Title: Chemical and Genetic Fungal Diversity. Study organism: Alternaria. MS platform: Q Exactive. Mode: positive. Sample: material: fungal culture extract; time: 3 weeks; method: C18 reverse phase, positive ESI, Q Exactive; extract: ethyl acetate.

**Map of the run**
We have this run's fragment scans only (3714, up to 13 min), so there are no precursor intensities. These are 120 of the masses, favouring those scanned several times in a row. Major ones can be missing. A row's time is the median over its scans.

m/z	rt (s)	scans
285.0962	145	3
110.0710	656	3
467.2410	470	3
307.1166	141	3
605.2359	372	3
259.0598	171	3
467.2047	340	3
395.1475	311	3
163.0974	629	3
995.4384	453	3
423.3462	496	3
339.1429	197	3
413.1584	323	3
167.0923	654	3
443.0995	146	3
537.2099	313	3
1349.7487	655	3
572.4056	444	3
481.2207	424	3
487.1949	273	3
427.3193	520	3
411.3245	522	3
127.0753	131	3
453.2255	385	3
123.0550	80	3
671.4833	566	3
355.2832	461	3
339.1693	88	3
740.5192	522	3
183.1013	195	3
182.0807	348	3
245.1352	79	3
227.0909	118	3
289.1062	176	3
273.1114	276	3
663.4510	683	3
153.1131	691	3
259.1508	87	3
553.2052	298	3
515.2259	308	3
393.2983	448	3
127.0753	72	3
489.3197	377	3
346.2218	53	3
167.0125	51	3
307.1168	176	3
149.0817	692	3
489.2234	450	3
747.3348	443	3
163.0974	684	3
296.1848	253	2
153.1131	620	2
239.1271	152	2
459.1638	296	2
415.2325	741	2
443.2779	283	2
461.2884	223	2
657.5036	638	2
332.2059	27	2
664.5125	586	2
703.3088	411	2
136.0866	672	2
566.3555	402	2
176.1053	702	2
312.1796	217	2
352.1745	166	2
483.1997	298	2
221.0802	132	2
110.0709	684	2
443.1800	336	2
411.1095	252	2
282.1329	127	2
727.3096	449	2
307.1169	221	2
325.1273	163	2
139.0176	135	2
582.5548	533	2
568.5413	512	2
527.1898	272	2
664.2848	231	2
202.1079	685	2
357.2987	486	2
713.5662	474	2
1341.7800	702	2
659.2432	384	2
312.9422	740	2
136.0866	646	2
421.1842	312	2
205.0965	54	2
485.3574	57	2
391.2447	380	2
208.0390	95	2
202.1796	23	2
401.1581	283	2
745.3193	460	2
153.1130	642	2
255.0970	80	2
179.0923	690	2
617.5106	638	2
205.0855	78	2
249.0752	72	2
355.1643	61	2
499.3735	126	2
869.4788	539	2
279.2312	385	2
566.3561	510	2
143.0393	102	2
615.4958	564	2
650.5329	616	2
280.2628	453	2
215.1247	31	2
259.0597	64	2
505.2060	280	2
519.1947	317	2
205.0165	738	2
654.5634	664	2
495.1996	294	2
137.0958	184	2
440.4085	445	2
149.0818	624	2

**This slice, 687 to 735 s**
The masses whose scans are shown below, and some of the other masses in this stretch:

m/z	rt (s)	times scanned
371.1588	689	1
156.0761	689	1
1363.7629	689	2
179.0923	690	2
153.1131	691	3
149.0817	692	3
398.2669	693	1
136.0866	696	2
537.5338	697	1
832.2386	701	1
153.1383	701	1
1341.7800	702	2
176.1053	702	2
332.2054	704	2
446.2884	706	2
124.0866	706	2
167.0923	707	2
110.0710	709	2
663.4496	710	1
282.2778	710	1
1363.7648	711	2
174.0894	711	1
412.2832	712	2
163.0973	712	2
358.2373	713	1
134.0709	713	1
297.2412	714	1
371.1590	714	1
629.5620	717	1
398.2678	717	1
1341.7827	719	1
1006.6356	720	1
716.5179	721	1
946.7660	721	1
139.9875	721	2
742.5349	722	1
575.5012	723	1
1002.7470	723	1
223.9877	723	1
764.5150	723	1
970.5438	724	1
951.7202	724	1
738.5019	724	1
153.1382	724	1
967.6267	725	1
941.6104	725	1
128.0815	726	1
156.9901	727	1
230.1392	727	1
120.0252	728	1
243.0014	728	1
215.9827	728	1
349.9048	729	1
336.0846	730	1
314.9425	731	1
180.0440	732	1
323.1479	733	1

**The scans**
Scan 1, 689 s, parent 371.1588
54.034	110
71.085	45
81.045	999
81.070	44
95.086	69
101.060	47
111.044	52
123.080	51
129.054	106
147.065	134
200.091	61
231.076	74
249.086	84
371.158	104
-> Formula candidates: C20H23N2O5+ 0.73. The first would be C20H22N2O5 as [M+H]+. Assuming C20H23N2O5+: assigned ions: 249.086 C12H13N2O4+, 231.076 C12H11N2O3+, 200.091 C9H14NO4+, 147.065 C6H11O4+, 129.054 C6H9O3+, 123.080 C8H11O+, 111.044 C6H7O2+, 101.060 C5H9O2+, 95.086 C7H11+, 81.070 C6H9+, 81.045 C4H5N2+, 71.085 C5H11+, 54.034 C3H4N+. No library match.

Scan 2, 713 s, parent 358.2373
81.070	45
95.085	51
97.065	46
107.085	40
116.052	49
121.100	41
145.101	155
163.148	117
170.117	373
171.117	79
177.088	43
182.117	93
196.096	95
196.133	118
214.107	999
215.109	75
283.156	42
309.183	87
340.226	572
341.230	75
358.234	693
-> Mass differences fit H2O to 340.226. Low-mass fragments fit 170.117 C9H16NO2+, 163.148 C12H19+, 145.101 C11H13+, 95.085 C7H11+. No formula scored well. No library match.

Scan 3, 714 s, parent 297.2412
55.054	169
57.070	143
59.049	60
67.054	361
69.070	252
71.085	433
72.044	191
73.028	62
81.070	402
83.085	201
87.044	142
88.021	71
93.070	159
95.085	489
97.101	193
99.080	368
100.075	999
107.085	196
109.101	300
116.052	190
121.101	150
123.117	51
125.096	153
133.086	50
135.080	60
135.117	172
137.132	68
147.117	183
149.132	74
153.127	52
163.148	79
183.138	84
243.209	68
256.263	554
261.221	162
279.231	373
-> Likely formula C18H32O3 ([M+H]+, ion C18H33O3+). (p = 0.75).
Peak assignments:
  m/z 55.054 C4H7+
  m/z 57.070 C4H9+
  m/z 59.049 C3H7O+
  m/z 67.054 C5H7+
  m/z 69.070 C5H9+
  m/z 71.085 C5H11+
  m/z 73.028 C3H5O2+
  m/z 81.070 C6H9+
  m/z 83.085 C6H11+
  m/z 87.044 C4H7O2+
  m/z 93.070 C7H9+
  m/z 95.085 C7H11+
  m/z 97.101 C7H13+
  m/z 99.080 C6H11O+
  m/z 107.085 C8H11+
  m/z 109.101 C8H13+
  m/z 121.101 C9H13+
  m/z 123.117 C9H15+
  m/z 125.096 C8H13O+
  m/z 135.080 C9H11O+
  m/z 135.117 C10H15+
  m/z 137.132 C10H17+
  m/z 147.117 C11H15+
  m/z 149.132 C11H17+
  m/z 153.127 C10H17O+
  m/z 163.148 C12H19+
  m/z 183.138 C11H19O2+
  m/z 243.209 C18H27+
  m/z 261.221 C18H29O+
  m/z 279.231 C18H31O2+

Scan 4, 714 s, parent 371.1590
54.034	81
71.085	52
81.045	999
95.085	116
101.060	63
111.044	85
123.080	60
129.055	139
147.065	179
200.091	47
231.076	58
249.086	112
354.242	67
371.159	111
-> Tentative composition C20H23N2O5+. Another ion of the same compound would help confirm this. (p = 0.70).
Peak assignments:
  m/z 54.034 C3H4N+
  m/z 71.085 C5H11+
  m/z 81.045 C4H5N2+
  m/z 95.085 C7H11+
  m/z 101.060 C5H9O2+
  m/z 111.044 C6H7O2+
  m/z 123.080 C8H11O+
  m/z 129.055 C6H9O3+
  m/z 147.065 C6H11O4+
  m/z 200.091 C9H14NO4+
  m/z 231.076 C12H11N2O3+
  m/z 249.086 C12H13N2O4+
  m/z 371.159 precursor

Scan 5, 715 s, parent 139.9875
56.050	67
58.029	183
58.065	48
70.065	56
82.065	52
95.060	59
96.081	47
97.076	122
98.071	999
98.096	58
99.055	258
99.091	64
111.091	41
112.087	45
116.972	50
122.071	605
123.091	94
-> No formula scored well. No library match.

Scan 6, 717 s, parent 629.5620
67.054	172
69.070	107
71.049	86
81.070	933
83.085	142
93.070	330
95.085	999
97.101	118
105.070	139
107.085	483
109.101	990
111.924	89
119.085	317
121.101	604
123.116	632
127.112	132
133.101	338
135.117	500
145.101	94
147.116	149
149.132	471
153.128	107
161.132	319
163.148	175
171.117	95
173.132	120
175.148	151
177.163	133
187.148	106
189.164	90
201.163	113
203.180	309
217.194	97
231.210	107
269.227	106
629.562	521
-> Low-mass fragments fit 173.132 C13H17+, 171.117 C13H15+, 163.148 C12H19+, 161.132 C12H17+, 149.132 C11H17+, 147.116 C11H15+, 145.101 C11H13+, 135.117 C10H15+, 133.101 C10H13+, 127.112 C8H15O+, 123.116 C9H15+, 121.101 C9H13+, 119.085 C9H11+, 109.101 C8H13+, 107.085 C8H11+, 105.070 C8H9+, 97.101 C7H13+, 95.085 C7H11+, 93.070 C7H9+, 83.085 C6H11+, 81.070 C6H9+, 71.049 C4H7O+, 69.070 C5H9+, 67.054 C5H7+. Formula candidates: C45H73O+ 0.48; C38H78O4P+ 0.09. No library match.

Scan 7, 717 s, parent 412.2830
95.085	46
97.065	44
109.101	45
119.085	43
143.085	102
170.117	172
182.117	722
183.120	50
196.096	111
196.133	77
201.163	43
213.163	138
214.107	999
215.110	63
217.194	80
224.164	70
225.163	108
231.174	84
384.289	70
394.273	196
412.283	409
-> Composition C26H38NO3+; not identified further. (p = 0.99). Class: Prenol lipids.
Peak assignments:
  m/z 95.085 C7H11+
  m/z 97.065 C6H9O+
  m/z 109.101 C8H13+
  m/z 119.085 C9H11+
  m/z 143.085 C11H11+
  m/z 170.117 C9H16NO2+
  m/z 182.117 C10H16NO2+
  m/z 196.096 C10H14NO3+
  m/z 196.133 C11H18NO2+
  m/z 201.163 C15H21+
  m/z 213.163 C16H21+
  m/z 217.194 C16H25+
  m/z 224.164 C13H22NO2+
  m/z 225.163 C17H21+
  m/z 231.174 C16H23O+
  m/z 384.289 C25H38NO2+
  m/z 394.273 C26H36NO2+
  m/z 412.283 precursor

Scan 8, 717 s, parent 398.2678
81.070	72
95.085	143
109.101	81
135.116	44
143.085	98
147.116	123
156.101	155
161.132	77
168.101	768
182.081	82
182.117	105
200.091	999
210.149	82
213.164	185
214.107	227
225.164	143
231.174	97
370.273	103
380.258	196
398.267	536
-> Tentative composition C25H36NO3+. (p = 0.59).
Peak assignments:
  m/z 81.070 C6H9+
  m/z 95.085 C7H11+
  m/z 109.101 C8H13+
  m/z 135.116 C10H15+
  m/z 143.085 C11H11+
  m/z 147.116 C11H15+
  m/z 156.101 C8H14NO2+
  m/z 161.132 C12H17+
  m/z 168.101 C9H14NO2+
  m/z 182.081 C9H12NO3+
  m/z 182.117 C10H16NO2+
  m/z 210.149 C12H20NO2+
  m/z 213.164 C16H21+
  m/z 225.164 C17H21+
  m/z 231.174 C16H23O+
  m/z 370.273 C24H36NO2+
  m/z 380.258 C25H34NO2+
  m/z 398.267 precursor
Possible structures (probability):
  0.14 CC1CC(C)C2C(C=CC(C3(C)OC3C)C2C(=O)C2=C(O)C(C(C)C)N(C)C2=O)C1 as [M+H-H2O]+
  0.04 CC=C(C)C1C(C)=CC2C=CCC(C)C2C1C(O)=C1C(=O)C(C(C)C)N(C)C1=O as [M+H]+ (in silico)
  0.82 not listed

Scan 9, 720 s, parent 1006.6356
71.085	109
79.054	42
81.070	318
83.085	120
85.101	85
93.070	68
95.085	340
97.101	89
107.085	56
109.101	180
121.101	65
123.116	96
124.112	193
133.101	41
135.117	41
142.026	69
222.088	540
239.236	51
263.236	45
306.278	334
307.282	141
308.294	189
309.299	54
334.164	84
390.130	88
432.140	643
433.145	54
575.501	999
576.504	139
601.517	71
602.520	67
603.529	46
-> Low-mass fragments fit 124.112 C8H14N+, 123.116 C9H15+, 121.101 C9H13+, 109.101 C8H13+, 107.085 C8H11+, 97.101 C7H13+, 95.085 C7H11+, 93.070 C7H9+, 85.101 C6H13+, 83.085 C6H11+, 81.070 C6H9+, 71.085 C5H11+. No formula scored well. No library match.

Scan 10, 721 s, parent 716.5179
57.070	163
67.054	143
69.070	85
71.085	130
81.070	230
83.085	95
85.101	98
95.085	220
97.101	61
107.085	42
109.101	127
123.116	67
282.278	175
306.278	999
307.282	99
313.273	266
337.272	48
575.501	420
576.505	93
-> Lipid: PE 34:2 (C39H74NO8P, [M+H]+).
Peak assignments:
  m/z 57.070 C4H9+
  m/z 67.054 C5H7+
  m/z 69.070 C5H9+
  m/z 71.085 C5H11+
  m/z 81.070 C6H9+
  m/z 83.085 C6H11+
  m/z 85.101 C6H13+
  m/z 95.085 C7H11+
  m/z 97.101 C7H13+
  m/z 107.085 C8H11+
  m/z 109.101 C8H13+
  m/z 123.116 C9H15+
  m/z 282.278 C18H36NO+
  m/z 306.278 C20H36NO+
  m/z 313.273 C19H37O3+
  m/z 337.272 C21H37O3+
  m/z 575.501 C37H67O4+

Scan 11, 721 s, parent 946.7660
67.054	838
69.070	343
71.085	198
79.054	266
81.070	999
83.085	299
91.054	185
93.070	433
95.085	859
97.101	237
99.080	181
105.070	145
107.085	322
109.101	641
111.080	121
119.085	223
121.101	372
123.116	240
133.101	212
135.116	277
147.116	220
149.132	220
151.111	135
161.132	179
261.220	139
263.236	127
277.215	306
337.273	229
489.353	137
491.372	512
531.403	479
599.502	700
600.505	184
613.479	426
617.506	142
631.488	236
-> Tentative composition C57H104NO9+.
Peak assignments:
  m/z 67.054 C5H7+
  m/z 69.070 C5H9+
  m/z 71.085 C5H11+
  m/z 79.054 C6H7+
  m/z 81.070 C6H9+
  m/z 83.085 C6H11+
  m/z 91.054 C7H7+
  m/z 93.070 C7H9+
  m/z 95.085 C7H11+
  m/z 97.101 C7H13+
  m/z 99.080 C6H11O+
  m/z 105.070 C8H9+
  m/z 107.085 C8H11+
  m/z 109.101 C8H13+
  m/z 111.080 C7H11O+
  m/z 119.085 C9H11+
  m/z 121.101 C9H13+
  m/z 123.116 C9H15+
  m/z 133.101 C10H13+
  m/z 135.116 C10H15+
  m/z 147.116 C11H15+
  m/z 149.132 C11H17+
  m/z 151.111 C10H15O+
  m/z 161.132 C12H17+
  m/z 261.220 C18H29O+
  m/z 263.236 C18H31O+
  m/z 277.215 C18H29O2+
  m/z 337.273 C21H37O3+
  m/z 491.372 C30H51O5+
  m/z 531.403 C33H55O5+
  m/z 599.502 C39H67O4+
  m/z 613.479 C39H65O5+

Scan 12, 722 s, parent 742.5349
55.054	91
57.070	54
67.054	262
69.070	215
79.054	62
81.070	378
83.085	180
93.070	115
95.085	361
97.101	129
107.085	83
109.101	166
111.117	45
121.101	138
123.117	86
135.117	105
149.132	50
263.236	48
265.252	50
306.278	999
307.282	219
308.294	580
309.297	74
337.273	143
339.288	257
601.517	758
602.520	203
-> Fragments are those of a phosphatidylethanolamine. Mass fits PE 36:3, C41H76NO8P, as [M+H]+.
Peak assignments:
  m/z 55.054 C4H7+
  m/z 57.070 C4H9+
  m/z 67.054 C5H7+
  m/z 69.070 C5H9+
  m/z 79.054 C6H7+
  m/z 81.070 C6H9+
  m/z 83.085 C6H11+
  m/z 93.070 C7H9+
  m/z 95.085 C7H11+
  m/z 97.101 C7H13+
  m/z 107.085 C8H11+
  m/z 109.101 C8H13+
  m/z 111.117 C8H15+
  m/z 121.101 C9H13+
  m/z 123.117 C9H15+
  m/z 135.117 C10H15+
  m/z 149.132 C11H17+
  m/z 263.236 C18H31O+
  m/z 265.252 C18H33O+
  m/z 306.278 C20H36NO+
  m/z 308.294 C20H38NO+
  m/z 337.273 C21H37O3+
  m/z 339.288 C21H39O3+
  m/z 601.517 C39H69O4+

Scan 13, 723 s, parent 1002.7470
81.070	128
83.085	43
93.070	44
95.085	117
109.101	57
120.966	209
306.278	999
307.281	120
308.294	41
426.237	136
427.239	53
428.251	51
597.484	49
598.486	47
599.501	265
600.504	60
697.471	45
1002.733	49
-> Tentative composition C59H105NO9P+. Another ion of the same compound would help confirm this. (p = 0.75).
Peak assignments:
  m/z 81.070 C6H9+
  m/z 83.085 C6H11+
  m/z 93.070 C7H9+
  m/z 95.085 C7H11+
  m/z 109.101 C8H13+
  m/z 306.278 C20H36NO+
  m/z 308.294 C20H38NO+
  m/z 599.501 C39H67O4+

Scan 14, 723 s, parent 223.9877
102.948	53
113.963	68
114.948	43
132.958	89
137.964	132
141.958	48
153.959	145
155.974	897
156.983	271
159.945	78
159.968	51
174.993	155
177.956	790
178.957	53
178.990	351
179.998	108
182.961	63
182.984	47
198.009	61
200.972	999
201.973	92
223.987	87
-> Likely inorganic or metal-containing ion. (p = 0.80)

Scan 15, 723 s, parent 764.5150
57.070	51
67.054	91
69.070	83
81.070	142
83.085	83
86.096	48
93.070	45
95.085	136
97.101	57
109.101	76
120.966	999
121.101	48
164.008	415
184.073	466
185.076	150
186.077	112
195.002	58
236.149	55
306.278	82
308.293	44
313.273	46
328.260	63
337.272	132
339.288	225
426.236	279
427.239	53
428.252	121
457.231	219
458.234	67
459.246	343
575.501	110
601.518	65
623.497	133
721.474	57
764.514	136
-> Elutes with scan 12, and together they fit one molecule, C41H76NO8P, as [M+H]+ there and [M+Na]+ here. So this ion is probably C41H76NNaO8P+.
Peak assignments:
  m/z 57.070 C4H9+
  m/z 67.054 C5H7+
  m/z 69.070 C5H9+
  m/z 81.070 C6H9+
  m/z 83.085 C6H11+
  m/z 86.096 C5H12N+
  m/z 93.070 C7H9+
  m/z 95.085 C7H11+
  m/z 97.101 C7H13+
  m/z 109.101 C8H13+
  m/z 121.101 C9H13+
  m/z 164.008 C2H8NNaO4P+
  m/z 195.002 C3H9NaO6P+
  m/z 236.149 C10H22NO5+
  m/z 306.278 C20H36NO+
  m/z 308.293 C20H38NO+
  m/z 313.273 C19H37O3+
  m/z 328.260 C20H35NNaO+
  m/z 337.272 C21H37O3+
  m/z 339.288 C21H39O3+
  m/z 426.236 C20H38NNaO5P+
  m/z 428.252 C20H40NNaO5P+
  m/z 457.231 C21H39NaO7P+
  m/z 459.246 C21H41NaO7P+
  m/z 601.518 C39H69O4+
  m/z 623.497 C39H68NaO4+
  m/z 721.474 C39H71NaO8P+
  m/z 764.514 precursor

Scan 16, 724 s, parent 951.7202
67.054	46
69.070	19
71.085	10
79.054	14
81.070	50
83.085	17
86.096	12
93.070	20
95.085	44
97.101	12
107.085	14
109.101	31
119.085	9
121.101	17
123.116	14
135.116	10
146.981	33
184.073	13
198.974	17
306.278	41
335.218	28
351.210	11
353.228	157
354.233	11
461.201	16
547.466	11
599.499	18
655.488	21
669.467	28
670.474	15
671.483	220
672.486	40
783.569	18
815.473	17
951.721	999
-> Tentative composition C57H100NaO9+.
Peak assignments:
  m/z 67.054 C5H7+
  m/z 69.070 C5H9+
  m/z 71.085 C5H11+
  m/z 79.054 C6H7+
  m/z 81.070 C6H9+
  m/z 83.085 C6H11+
  m/z 93.070 C7H9+
  m/z 95.085 C7H11+
  m/z 97.101 C7H13+
  m/z 107.085 C8H11+
  m/z 109.101 C8H13+
  m/z 119.085 C9H11+
  m/z 121.101 C9H13+
  m/z 123.116 C9H15+
  m/z 135.116 C10H15+
  m/z 335.218 C18H32NaO4+
  m/z 351.210 C27H27+
  m/z 353.228 C18H34NaO5+
  m/z 547.466 C33H64NaO4+
  m/z 655.488 C39H68NaO6+
  m/z 669.467 C39H66NaO7+
  m/z 671.483 C39H68NaO7+
  m/z 951.721 precursor

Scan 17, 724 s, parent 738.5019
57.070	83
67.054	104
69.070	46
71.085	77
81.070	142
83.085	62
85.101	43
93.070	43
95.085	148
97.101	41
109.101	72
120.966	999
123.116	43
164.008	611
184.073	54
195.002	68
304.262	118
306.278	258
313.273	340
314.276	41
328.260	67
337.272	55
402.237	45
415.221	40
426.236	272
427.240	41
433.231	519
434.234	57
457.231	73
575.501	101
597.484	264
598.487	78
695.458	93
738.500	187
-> Elutes with scan 10, and together they fit one molecule, C39H74NO8P, as [M+H]+ there and [M+Na]+ here. That would make the ion C39H74NNaO8P+.
Peak assignments:
  m/z 57.070 C4H9+
  m/z 67.054 C5H7+
  m/z 69.070 C5H9+
  m/z 71.085 C5H11+
  m/z 81.070 C6H9+
  m/z 83.085 C6H11+
  m/z 85.101 C6H13+
  m/z 93.070 C7H9+
  m/z 95.085 C7H11+
  m/z 97.101 C7H13+
  m/z 109.101 C8H13+
  m/z 123.116 C9H15+
  m/z 164.008 C2H8NNaO4P+
  m/z 195.002 C3H9NaO6P+
  m/z 304.262 C20H34NO+
  m/z 306.278 C20H36NO+
  m/z 313.273 C19H37O3+
  m/z 328.260 C20H35NNaO+
  m/z 337.272 C21H37O3+
  m/z 402.237 C18H38NNaO5P+
  m/z 415.221 C19H37NaO6P+
  m/z 426.236 C20H38NNaO5P+
  m/z 433.231 C19H39NaO7P+
  m/z 457.231 C21H39NaO7P+
  m/z 695.458 C37H69NaO8P+
  m/z 738.500 precursor

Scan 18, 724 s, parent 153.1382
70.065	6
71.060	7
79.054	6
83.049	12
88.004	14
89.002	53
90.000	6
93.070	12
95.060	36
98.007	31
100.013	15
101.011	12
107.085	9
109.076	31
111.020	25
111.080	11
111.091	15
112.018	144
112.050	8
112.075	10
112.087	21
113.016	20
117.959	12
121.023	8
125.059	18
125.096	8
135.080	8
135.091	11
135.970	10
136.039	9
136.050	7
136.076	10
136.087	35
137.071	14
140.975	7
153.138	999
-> Tentative composition C9H17N2+. Another ion of the same compound would help confirm this.

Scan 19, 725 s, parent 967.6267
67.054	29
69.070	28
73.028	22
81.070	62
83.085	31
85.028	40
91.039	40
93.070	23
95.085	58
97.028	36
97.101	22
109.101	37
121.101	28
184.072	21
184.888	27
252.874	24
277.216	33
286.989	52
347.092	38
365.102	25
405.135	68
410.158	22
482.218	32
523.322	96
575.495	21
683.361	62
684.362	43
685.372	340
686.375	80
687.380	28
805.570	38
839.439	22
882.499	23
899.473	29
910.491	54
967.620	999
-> Low-mass fragments fit 121.101 C9H13+, 109.101 C8H13+, 97.101 C7H13+, 97.028 C5H5O2+, 95.085 C7H11+, 93.070 C7H9+, 91.039 C3H7O3+, 85.028 C4H5O2+, 83.085 C6H11+, 81.070 C6H9+, 73.028 C3H5O2+, 69.070 C5H9+, 67.054 C5H7+. No formula scored well. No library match.

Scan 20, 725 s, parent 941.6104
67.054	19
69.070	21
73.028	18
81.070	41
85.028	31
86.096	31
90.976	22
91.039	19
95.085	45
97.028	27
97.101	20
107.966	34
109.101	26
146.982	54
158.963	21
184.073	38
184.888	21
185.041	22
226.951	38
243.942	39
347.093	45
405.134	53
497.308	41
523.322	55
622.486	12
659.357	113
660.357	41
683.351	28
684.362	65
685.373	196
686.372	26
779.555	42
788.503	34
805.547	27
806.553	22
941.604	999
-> Low-mass fragments fit 109.101 C8H13+, 97.101 C7H13+, 97.028 C5H5O2+, 95.085 C7H11+, 91.039 C3H7O3+, 86.096 C5H12N+, 85.028 C4H5O2+, 81.070 C6H9+, 73.028 C3H5O2+, 69.070 C5H9+, 67.054 C5H7+. No formula scored well. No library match.

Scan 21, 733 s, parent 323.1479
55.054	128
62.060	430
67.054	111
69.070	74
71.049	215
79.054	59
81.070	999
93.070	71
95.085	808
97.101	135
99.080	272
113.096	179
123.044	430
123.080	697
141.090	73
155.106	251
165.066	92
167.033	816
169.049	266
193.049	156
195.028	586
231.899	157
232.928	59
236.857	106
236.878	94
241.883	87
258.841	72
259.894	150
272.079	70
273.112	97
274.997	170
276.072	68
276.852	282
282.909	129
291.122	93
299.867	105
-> Tentatively COC1CCCC(C)OC(=O)Cc2cc(O)cc(O)c2C(=O)C1 (C17H22O6, [M+H]+). (p = 0.56).
Peak assignments:
  m/z 55.054 C4H7+
  m/z 67.054 C5H7+
  m/z 69.070 C5H9+
  m/z 71.049 C4H7O+
  m/z 79.054 C6H7+
  m/z 81.070 C6H9+
  m/z 93.070 C7H9+
  m/z 95.085 C7H11+
  m/z 97.101 C7H13+
  m/z 99.080 C6H11O+
  m/z 113.096 C7H13O+
  m/z 123.044 C7H7O2+
  m/z 123.080 C8H11O+
  m/z 141.090 C8H13O2+
  m/z 155.106 C9H15O2+
  m/z 167.033 C8H7O4+
  m/z 169.049 C8H9O4+
  m/z 193.049 C10H9O4+
  m/z 195.028 C9H7O5+
  m/z 273.112 C16H17O4+
  m/z 291.122 C16H19O5+
Possible structures for C17H22O6 [M+H]+ (probability):
  0.56 COC1CCCC(C)OC(=O)Cc2cc(O)cc(O)c2C(=O)C1
  0.05 COC1CCC(=O)c2c(O)cc(O)cc2CC(=O)OC(C)CC1
  0.39 not listed

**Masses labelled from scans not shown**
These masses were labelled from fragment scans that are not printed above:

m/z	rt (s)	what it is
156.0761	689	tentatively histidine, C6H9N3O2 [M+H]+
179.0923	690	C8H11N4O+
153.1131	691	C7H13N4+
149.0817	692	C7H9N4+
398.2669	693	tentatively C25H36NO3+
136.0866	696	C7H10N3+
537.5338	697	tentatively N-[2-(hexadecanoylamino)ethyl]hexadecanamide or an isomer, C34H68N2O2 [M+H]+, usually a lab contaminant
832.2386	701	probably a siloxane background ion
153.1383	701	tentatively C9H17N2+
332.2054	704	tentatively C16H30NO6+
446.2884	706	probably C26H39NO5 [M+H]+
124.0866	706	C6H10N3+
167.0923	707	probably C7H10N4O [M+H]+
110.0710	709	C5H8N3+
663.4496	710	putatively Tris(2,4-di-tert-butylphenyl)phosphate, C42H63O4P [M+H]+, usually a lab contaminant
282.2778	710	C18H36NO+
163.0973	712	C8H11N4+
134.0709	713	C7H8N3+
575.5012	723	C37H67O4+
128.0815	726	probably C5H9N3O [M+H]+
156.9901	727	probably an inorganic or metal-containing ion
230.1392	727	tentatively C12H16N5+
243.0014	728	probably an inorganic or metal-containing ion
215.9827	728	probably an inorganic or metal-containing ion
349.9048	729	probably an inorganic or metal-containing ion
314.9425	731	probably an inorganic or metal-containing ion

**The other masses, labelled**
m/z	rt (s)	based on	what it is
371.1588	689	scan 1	unknown
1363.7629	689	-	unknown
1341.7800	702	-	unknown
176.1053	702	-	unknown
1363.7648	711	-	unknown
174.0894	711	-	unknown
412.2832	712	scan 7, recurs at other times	C26H38NO3+ (perhaps background, or a peak's tail)
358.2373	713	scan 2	unknown
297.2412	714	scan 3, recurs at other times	probably C18H32O3 [M+H]+ (perhaps background, or a peak's tail)
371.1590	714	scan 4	tentatively C20H23N2O5+
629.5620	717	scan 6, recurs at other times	unknown (perhaps background, or a peak's tail)
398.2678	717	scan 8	tentatively C25H36NO3+
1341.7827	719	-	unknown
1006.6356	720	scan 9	unknown
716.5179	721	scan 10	PE 34:2, C39H74NO8P [M+H]+
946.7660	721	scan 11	tentatively C57H104NO9+
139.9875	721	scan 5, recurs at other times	unknown (perhaps background, or a peak's tail)
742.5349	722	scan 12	PE 36:3, C41H76NO8P [M+H]+
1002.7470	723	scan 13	tentatively C59H105NO9P+
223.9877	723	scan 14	probably an inorganic or metal-containing ion
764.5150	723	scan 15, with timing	probably [M+Na]+ of the molecule that gives 742.5349 (PE 36:3)
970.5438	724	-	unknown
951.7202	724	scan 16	tentatively C57H100NaO9+
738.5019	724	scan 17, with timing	probably [M+Na]+ of the molecule that gives 716.5179 (PE 34:2)
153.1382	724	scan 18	tentatively C9H17N2+
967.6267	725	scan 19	unknown
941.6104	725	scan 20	unknown
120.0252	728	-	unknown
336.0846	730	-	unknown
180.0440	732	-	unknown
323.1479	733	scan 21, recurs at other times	tentatively COC1CCCC(C)OC(=O)Cc2cc(O)cc(O)c2C(=O)C1, C17H22O6 [M+H]+ (perhaps background, or a peak's tail)

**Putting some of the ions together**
- At 721 s, 2 masses probably come from one molecule, PE 34:2 (C39H74NO8P): 716.5179 [M+H]+ and 738.5019 [M+Na]+.
- At 722 s, 2 masses probably come from one molecule, PE 36:3 (C41H76NO8P): 742.5349 [M+H]+ and 764.5150 [M+Na]+.